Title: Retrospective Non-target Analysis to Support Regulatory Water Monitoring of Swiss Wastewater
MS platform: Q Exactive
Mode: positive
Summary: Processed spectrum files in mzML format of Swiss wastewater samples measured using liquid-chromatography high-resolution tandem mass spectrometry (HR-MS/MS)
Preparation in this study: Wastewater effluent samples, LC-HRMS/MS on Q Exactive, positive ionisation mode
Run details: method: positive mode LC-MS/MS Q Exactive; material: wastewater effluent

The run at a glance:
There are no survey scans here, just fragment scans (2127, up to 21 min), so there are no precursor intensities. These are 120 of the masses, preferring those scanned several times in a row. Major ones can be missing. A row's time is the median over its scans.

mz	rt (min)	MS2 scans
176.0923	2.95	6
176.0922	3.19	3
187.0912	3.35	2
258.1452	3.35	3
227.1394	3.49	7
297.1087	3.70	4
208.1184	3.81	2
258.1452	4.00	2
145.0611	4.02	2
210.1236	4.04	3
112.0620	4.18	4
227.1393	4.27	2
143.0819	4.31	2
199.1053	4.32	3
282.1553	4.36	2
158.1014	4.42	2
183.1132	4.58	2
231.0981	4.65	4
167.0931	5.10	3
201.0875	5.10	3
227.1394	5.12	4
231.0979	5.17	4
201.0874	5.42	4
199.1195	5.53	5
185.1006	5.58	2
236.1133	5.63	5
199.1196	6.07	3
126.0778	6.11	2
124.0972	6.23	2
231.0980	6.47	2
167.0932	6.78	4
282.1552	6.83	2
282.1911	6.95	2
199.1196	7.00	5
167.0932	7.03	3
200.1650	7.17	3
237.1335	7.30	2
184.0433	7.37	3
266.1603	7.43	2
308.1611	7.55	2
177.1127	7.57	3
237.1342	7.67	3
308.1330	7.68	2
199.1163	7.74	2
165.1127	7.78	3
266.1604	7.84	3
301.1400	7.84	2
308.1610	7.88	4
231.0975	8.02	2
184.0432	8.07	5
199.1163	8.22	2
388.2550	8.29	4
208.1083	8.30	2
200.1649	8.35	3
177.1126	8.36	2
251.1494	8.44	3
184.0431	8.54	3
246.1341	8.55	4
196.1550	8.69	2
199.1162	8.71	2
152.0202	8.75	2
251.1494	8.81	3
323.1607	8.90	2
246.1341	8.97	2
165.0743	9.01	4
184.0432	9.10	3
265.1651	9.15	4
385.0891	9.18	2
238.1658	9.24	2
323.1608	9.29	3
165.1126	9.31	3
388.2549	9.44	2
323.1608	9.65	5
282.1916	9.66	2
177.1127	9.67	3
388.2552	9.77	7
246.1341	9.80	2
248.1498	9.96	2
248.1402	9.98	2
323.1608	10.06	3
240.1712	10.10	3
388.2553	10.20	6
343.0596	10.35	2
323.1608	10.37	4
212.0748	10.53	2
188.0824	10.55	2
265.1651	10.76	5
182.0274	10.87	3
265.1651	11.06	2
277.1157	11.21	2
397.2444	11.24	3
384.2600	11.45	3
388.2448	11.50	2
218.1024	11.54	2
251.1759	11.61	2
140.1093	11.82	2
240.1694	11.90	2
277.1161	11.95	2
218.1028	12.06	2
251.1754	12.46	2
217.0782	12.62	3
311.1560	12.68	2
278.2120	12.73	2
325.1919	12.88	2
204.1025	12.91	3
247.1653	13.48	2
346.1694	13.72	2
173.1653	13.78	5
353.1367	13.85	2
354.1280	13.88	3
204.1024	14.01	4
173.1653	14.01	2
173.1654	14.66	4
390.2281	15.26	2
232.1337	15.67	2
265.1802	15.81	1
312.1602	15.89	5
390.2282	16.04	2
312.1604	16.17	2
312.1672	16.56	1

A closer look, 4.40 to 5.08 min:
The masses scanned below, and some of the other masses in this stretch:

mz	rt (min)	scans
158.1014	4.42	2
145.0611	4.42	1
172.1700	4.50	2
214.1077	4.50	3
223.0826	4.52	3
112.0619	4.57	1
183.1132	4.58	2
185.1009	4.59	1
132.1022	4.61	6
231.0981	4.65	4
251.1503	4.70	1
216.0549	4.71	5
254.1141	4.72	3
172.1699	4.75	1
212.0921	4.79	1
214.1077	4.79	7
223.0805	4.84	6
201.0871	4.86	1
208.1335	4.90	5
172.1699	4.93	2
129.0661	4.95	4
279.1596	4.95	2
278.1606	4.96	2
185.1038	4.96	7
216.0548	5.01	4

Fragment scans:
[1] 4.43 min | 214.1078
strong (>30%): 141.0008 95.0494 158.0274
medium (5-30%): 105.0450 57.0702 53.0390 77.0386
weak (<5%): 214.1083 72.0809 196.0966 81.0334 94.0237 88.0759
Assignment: Tentative composition C10H16NO4+. The call may need more than this one scan. Much of the strong signal is not assigned to this ion.

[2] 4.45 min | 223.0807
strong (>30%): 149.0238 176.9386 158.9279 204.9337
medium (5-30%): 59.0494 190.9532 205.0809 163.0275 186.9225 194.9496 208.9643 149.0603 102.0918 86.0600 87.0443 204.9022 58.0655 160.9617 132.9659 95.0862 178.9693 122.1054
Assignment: Reads as inorganic or metal-containing ion.

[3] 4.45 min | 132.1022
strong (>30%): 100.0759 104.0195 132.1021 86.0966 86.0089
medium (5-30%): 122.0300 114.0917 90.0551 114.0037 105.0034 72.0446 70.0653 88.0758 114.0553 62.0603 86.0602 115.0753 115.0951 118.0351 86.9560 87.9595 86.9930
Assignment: C6H14NO2+; most likely C6H13NO2 as [M+H]+. No structure assigned.

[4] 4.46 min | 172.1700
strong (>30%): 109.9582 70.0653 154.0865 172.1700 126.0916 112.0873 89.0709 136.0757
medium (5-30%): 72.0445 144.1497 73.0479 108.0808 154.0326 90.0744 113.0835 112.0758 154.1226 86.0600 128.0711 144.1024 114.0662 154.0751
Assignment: C10H22NO+; most likely C10H21NO as [M+H]+. No structure assigned.

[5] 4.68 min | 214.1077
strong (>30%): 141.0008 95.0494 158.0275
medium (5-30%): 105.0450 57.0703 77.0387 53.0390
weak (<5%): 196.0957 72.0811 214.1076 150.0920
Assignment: Tentative composition C10H16NO4+. The call may need more than this one scan. Much of the strong signal is not assigned to this ion.

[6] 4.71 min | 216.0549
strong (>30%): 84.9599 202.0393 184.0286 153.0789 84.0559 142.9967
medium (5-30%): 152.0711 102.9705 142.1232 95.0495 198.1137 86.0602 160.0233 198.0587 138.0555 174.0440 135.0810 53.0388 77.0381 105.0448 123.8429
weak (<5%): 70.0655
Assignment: Mass differences fit CH4O to 184.0286. Fragments with one fitting formula: 152.0711 C8H10NO2+, 138.0555 C7H8NO2+, 105.0448 C6H5N2+, 95.0495 C6H7O+, 86.0602 C4H8NO+, 84.0559 C3H6N3+, 53.0388 C4H5+.

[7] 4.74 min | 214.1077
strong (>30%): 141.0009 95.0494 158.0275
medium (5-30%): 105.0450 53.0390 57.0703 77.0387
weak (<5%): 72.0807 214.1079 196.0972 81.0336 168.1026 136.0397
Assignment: Tentative composition C10H16NO4+. The call may need more than this one scan. Much of the strong signal is not assigned to this ion.

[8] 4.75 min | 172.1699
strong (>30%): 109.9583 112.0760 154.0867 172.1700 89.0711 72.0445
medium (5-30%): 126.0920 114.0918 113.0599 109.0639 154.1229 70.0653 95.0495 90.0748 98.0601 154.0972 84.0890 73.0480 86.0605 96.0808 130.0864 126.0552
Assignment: Tentative composition C10H22NO+.

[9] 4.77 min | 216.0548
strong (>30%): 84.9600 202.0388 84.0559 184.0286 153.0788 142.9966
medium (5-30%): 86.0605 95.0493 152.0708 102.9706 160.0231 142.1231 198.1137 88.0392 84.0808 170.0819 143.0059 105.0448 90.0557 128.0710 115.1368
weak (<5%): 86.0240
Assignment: Mass differences fit CH4O to 184.0286. Fragments with one fitting formula: 152.0708 C8H10NO2+, 128.0710 C6H10NO2+, 105.0448 C6H5N2+, 95.0493 C6H7O+, 88.0392 C3H6NO2+, 86.0605 C4H8NO+, 84.0808 C5H10N+, 84.0559 C3H6N3+.

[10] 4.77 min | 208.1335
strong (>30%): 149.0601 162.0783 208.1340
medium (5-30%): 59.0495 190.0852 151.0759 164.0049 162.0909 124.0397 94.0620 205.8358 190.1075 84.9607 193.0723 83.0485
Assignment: Tentative composition C12H18NO2+.
Peak formulas, by exact mass:
59.0495 = C3H7O+
83.0485 = C5H7O+
124.0397 = C6H6NO2+ (loss of C6H12)
149.0601 = C9H9O2+ (loss of C3H9N)
151.0759 = C9H11O2+ (loss of C3H7N)
162.0909 = C10H12NO+ (loss of C2H6O)
208.1340 = C12H18NO2+ (precursor)

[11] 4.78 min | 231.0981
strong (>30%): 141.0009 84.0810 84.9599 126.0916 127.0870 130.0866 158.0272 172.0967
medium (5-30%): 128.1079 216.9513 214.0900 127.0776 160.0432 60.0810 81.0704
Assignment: Ion formula C9H15N2O5+; adduct and structure open. This scan alone may not settle the call.
Peak formulas, by exact mass:
60.0810 = C3H10N+
81.0704 = C6H9+
84.0810 = C5H10N+
126.0916 = C7H12NO+
127.0870 = C6H11N2O+
128.1079 = C7H14NO+
130.0866 = C6H12NO2+
172.0967 = C8H14NO3+ (loss of CHNO2)

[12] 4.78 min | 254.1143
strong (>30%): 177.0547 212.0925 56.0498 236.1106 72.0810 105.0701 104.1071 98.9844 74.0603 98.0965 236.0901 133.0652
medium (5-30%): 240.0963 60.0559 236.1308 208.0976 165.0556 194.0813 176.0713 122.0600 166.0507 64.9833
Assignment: C11H16N3O4+; most likely C11H15N3O4 as [M+H]+. No structure assigned. This scan alone may not settle the call.
Peak formulas, by exact mass:
56.0498 = C3H6N+
72.0810 = C4H10N+
74.0603 = C3H8NO+
98.0965 = C6H12N+
105.0701 = C8H9+
122.0600 = C7H8NO+
133.0652 = C9H9O+
165.0556 = C9H9O3+ (loss of C2H7N3O)
166.0507 = C8H8NO3+ (loss of C3H8N2O)
176.0713 = C10H10NO2+ (loss of CH6N2O2)
177.0547 = C10H9O3+ (loss of CH7N3O)
194.0813 = C10H12NO3+ (loss of CH4N2O)
212.0925 = C10H14NO4+ (loss of CH2N2)

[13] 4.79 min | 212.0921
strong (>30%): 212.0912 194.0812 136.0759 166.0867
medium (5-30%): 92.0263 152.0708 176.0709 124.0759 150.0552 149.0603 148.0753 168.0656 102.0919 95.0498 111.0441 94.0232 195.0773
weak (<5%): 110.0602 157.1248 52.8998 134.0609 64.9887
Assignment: Likely 3-hydroxy-2-(4-hydroxyanilino)butanoic acid, CC(O)C(Nc1ccc(O)cc1)C(=O)O (C10H13NO4, [M+H]+).
Peak formulas, by exact mass:
92.0263 = C6H4O+•
95.0498 = C6H7O+ (piece *c1ccc(O)cc1)
110.0602 = C6H8NO+ (piece *Nc1ccc(O)cc1)
111.0441 = C6H7O2+
124.0759 = C7H10NO+ (loss of C3H4O3)
134.0609 = C8H8NO+ (loss of C2H6O3)
136.0759 = C8H10NO+ (loss of C2H4O3)
148.0753 = C9H10NO+ (loss of CH2O2 + H2O)
149.0603 = C9H9O2+ (loss of CH5NO2)
150.0552 = C8H8NO2+ (loss of C2H6O2)
152.0708 = C8H10NO2+ (loss of C2H4O2)
166.0867 = C9H12NO2+ (loss of CH2O2)
168.0656 = C8H10NO3+ (loss of C2H4O)
176.0709 = C10H10NO2+ (loss of 2 H2O)
194.0812 = C10H12NO3+ (loss of H2O)
212.0912 = C10H14NO4+ (precursor)
Chance of each structure for C10H13NO4 [M+H]+:
3-hydroxy-2-(4-hydroxyanilino)butanoic acid, CC(O)C(Nc1ccc(O)cc1)C(=O)O 0.74
3-hydroxy-2-(4-methoxyanilino)propanoic acid, COc1ccc(NC(CO)C(=O)O)cc1 0.09
none of these 0.17

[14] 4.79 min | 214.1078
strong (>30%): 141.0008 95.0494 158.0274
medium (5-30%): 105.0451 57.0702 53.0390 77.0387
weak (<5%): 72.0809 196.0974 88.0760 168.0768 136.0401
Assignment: Tentative composition C10H16NO4+. The call may need more than this one scan. Much of the strong signal is not assigned to this ion.

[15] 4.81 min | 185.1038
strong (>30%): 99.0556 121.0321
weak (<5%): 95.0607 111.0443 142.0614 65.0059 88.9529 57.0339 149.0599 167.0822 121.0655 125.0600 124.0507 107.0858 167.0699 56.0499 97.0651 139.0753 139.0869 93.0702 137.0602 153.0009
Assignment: Tentative composition C7H13N4O2+.
Peak formulas, by exact mass:
95.0607 = C5H7N2+ (loss of C2H6N2O2)
99.0556 = C4H7N2O+ (loss of C3H6N2O)

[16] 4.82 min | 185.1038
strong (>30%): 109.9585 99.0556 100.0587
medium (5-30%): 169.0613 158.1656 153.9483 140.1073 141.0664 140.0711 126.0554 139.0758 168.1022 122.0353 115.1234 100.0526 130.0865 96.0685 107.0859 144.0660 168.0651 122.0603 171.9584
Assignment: Tentative composition C7H13N4O2+. This scan alone may not settle the call. Much of the strong signal is not assigned to this ion.

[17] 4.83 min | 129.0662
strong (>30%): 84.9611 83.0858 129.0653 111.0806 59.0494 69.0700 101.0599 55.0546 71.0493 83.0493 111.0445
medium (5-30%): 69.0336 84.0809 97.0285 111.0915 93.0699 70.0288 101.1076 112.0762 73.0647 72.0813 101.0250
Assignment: Ion formula C5H9N2O2+; adduct and structure open.

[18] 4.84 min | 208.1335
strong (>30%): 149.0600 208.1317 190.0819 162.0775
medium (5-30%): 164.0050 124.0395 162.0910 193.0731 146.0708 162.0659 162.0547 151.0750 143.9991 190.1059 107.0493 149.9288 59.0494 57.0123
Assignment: Ion formula C12H18NO2+; adduct and structure open. This scan alone may not settle the call.

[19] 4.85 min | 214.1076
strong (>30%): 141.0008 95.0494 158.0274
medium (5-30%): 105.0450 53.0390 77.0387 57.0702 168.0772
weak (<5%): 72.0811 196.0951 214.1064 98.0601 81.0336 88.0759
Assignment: Fragments with one fitting formula: 168.0772 C7H10N3O2+, 105.0450 C6H5N2+, 95.0494 C6H7O+, 77.0387 C6H5+, 57.0702 C4H9+, 53.0390 C4H5+.

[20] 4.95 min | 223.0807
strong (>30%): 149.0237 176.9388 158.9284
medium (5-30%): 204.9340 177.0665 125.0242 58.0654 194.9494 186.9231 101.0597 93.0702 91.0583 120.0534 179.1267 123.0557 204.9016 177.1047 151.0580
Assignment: Fragments with one fitting formula: 123.0557 C6H7N2O+, 101.0597 C5H9O2+, 93.0702 C7H9+, 58.0654 C3H8N+.

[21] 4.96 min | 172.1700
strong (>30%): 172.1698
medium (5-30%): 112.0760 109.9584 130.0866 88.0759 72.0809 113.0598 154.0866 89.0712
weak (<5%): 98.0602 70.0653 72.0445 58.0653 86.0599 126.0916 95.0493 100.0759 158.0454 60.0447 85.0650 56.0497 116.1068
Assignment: C10H22NO+; most likely C10H21NO as [M+H]+. No structure assigned.

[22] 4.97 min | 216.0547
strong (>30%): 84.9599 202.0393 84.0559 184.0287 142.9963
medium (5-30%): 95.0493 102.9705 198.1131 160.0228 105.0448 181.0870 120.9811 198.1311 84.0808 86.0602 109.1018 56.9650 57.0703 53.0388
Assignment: Reads as calcium adduct ion (CaC7H14NO4+).

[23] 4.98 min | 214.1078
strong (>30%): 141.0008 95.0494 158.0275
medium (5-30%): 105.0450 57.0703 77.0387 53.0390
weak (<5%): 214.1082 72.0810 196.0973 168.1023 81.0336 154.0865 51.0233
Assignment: Tentative composition C10H16NO4+. The call may need more than this one scan. Much of the strong signal is not assigned to this ion.

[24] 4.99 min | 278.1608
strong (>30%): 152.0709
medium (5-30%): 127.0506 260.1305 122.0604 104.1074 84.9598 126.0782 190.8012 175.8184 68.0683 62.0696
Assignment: Candidate ion formulas, none certain: C12H24NO6+, score 0.31. Fragments with one fitting formula: 127.0506 C5H7N2O2+, 104.1074 C5H14NO+.

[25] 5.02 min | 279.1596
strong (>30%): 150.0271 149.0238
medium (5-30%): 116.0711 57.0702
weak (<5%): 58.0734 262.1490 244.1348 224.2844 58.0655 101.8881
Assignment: Ion formula C16H23O4+; adduct and structure open. Much of the strong signal is not assigned to this ion.

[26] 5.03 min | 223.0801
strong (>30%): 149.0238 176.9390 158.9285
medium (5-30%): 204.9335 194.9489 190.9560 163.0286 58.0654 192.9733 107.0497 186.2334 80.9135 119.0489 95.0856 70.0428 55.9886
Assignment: Fragments with one fitting formula: 107.0497 C7H7O+, 95.0856 C7H11+, 58.0654 C3H8N+.

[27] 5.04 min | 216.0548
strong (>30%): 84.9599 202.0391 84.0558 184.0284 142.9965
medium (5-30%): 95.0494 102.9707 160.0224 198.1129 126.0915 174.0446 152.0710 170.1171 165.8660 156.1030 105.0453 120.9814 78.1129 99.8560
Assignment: Mass differences fit CH4O to 184.0284. Fragments with one fitting formula: 152.0710 C8H10NO2+, 105.0453 C6H5N2+, 95.0494 C6H7O+, 84.0558 C3H6N3+.

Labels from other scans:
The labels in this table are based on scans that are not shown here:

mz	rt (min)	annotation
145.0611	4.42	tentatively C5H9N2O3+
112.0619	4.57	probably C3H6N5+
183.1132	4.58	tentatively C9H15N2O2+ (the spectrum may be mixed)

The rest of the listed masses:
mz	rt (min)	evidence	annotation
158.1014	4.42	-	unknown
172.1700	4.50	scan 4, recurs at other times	probably C10H21NO [M+H]+ (perhaps background, or a peak's tail)
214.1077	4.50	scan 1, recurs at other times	tentatively C10H16NO4+ (the spectrum may be mixed) (perhaps background, or a peak's tail)
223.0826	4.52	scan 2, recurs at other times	probably an inorganic or metal-containing ion (perhaps background, or a peak's tail)
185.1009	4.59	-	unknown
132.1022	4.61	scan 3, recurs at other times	probably C6H13NO2 [M+H]+ (perhaps background, or a peak's tail)
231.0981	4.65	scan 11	probably C9H15N2O5+
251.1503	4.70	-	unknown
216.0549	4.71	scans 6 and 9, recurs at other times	unknown (perhaps background, or a peak's tail)
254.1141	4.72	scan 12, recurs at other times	probably C11H15N3O4 [M+H]+ (perhaps background, or a peak's tail)
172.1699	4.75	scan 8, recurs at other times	tentatively C10H22NO+ (perhaps background, or a peak's tail)
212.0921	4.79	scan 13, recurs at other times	likely 3-hydroxy-2-(4-hydroxyanilino)butanoic acid, C10H13NO4 [M+H]+ (perhaps background, or a peak's tail)
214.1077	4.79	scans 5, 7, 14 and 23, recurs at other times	tentatively C10H16NO4+ (the spectrum may be mixed) (perhaps background, or a peak's tail)
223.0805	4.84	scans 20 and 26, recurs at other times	unknown (perhaps background, or a peak's tail)
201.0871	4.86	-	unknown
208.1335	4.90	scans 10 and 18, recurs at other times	tentatively C12H18NO2+ (perhaps background, or a peak's tail)
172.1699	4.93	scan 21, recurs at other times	probably C10H21NO [M+H]+ (perhaps background, or a peak's tail)
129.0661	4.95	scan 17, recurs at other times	probably C5H9N2O2+ (perhaps background, or a peak's tail)
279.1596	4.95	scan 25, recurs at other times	probably C16H23O4+ (the spectrum may be mixed) (perhaps background, or a peak's tail)
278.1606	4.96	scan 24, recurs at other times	unknown (perhaps background, or a peak's tail)
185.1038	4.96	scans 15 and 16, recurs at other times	tentatively C7H13N4O2+ (perhaps background, or a peak's tail)
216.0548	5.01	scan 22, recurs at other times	probably a calcium adduct ion (perhaps background, or a peak's tail)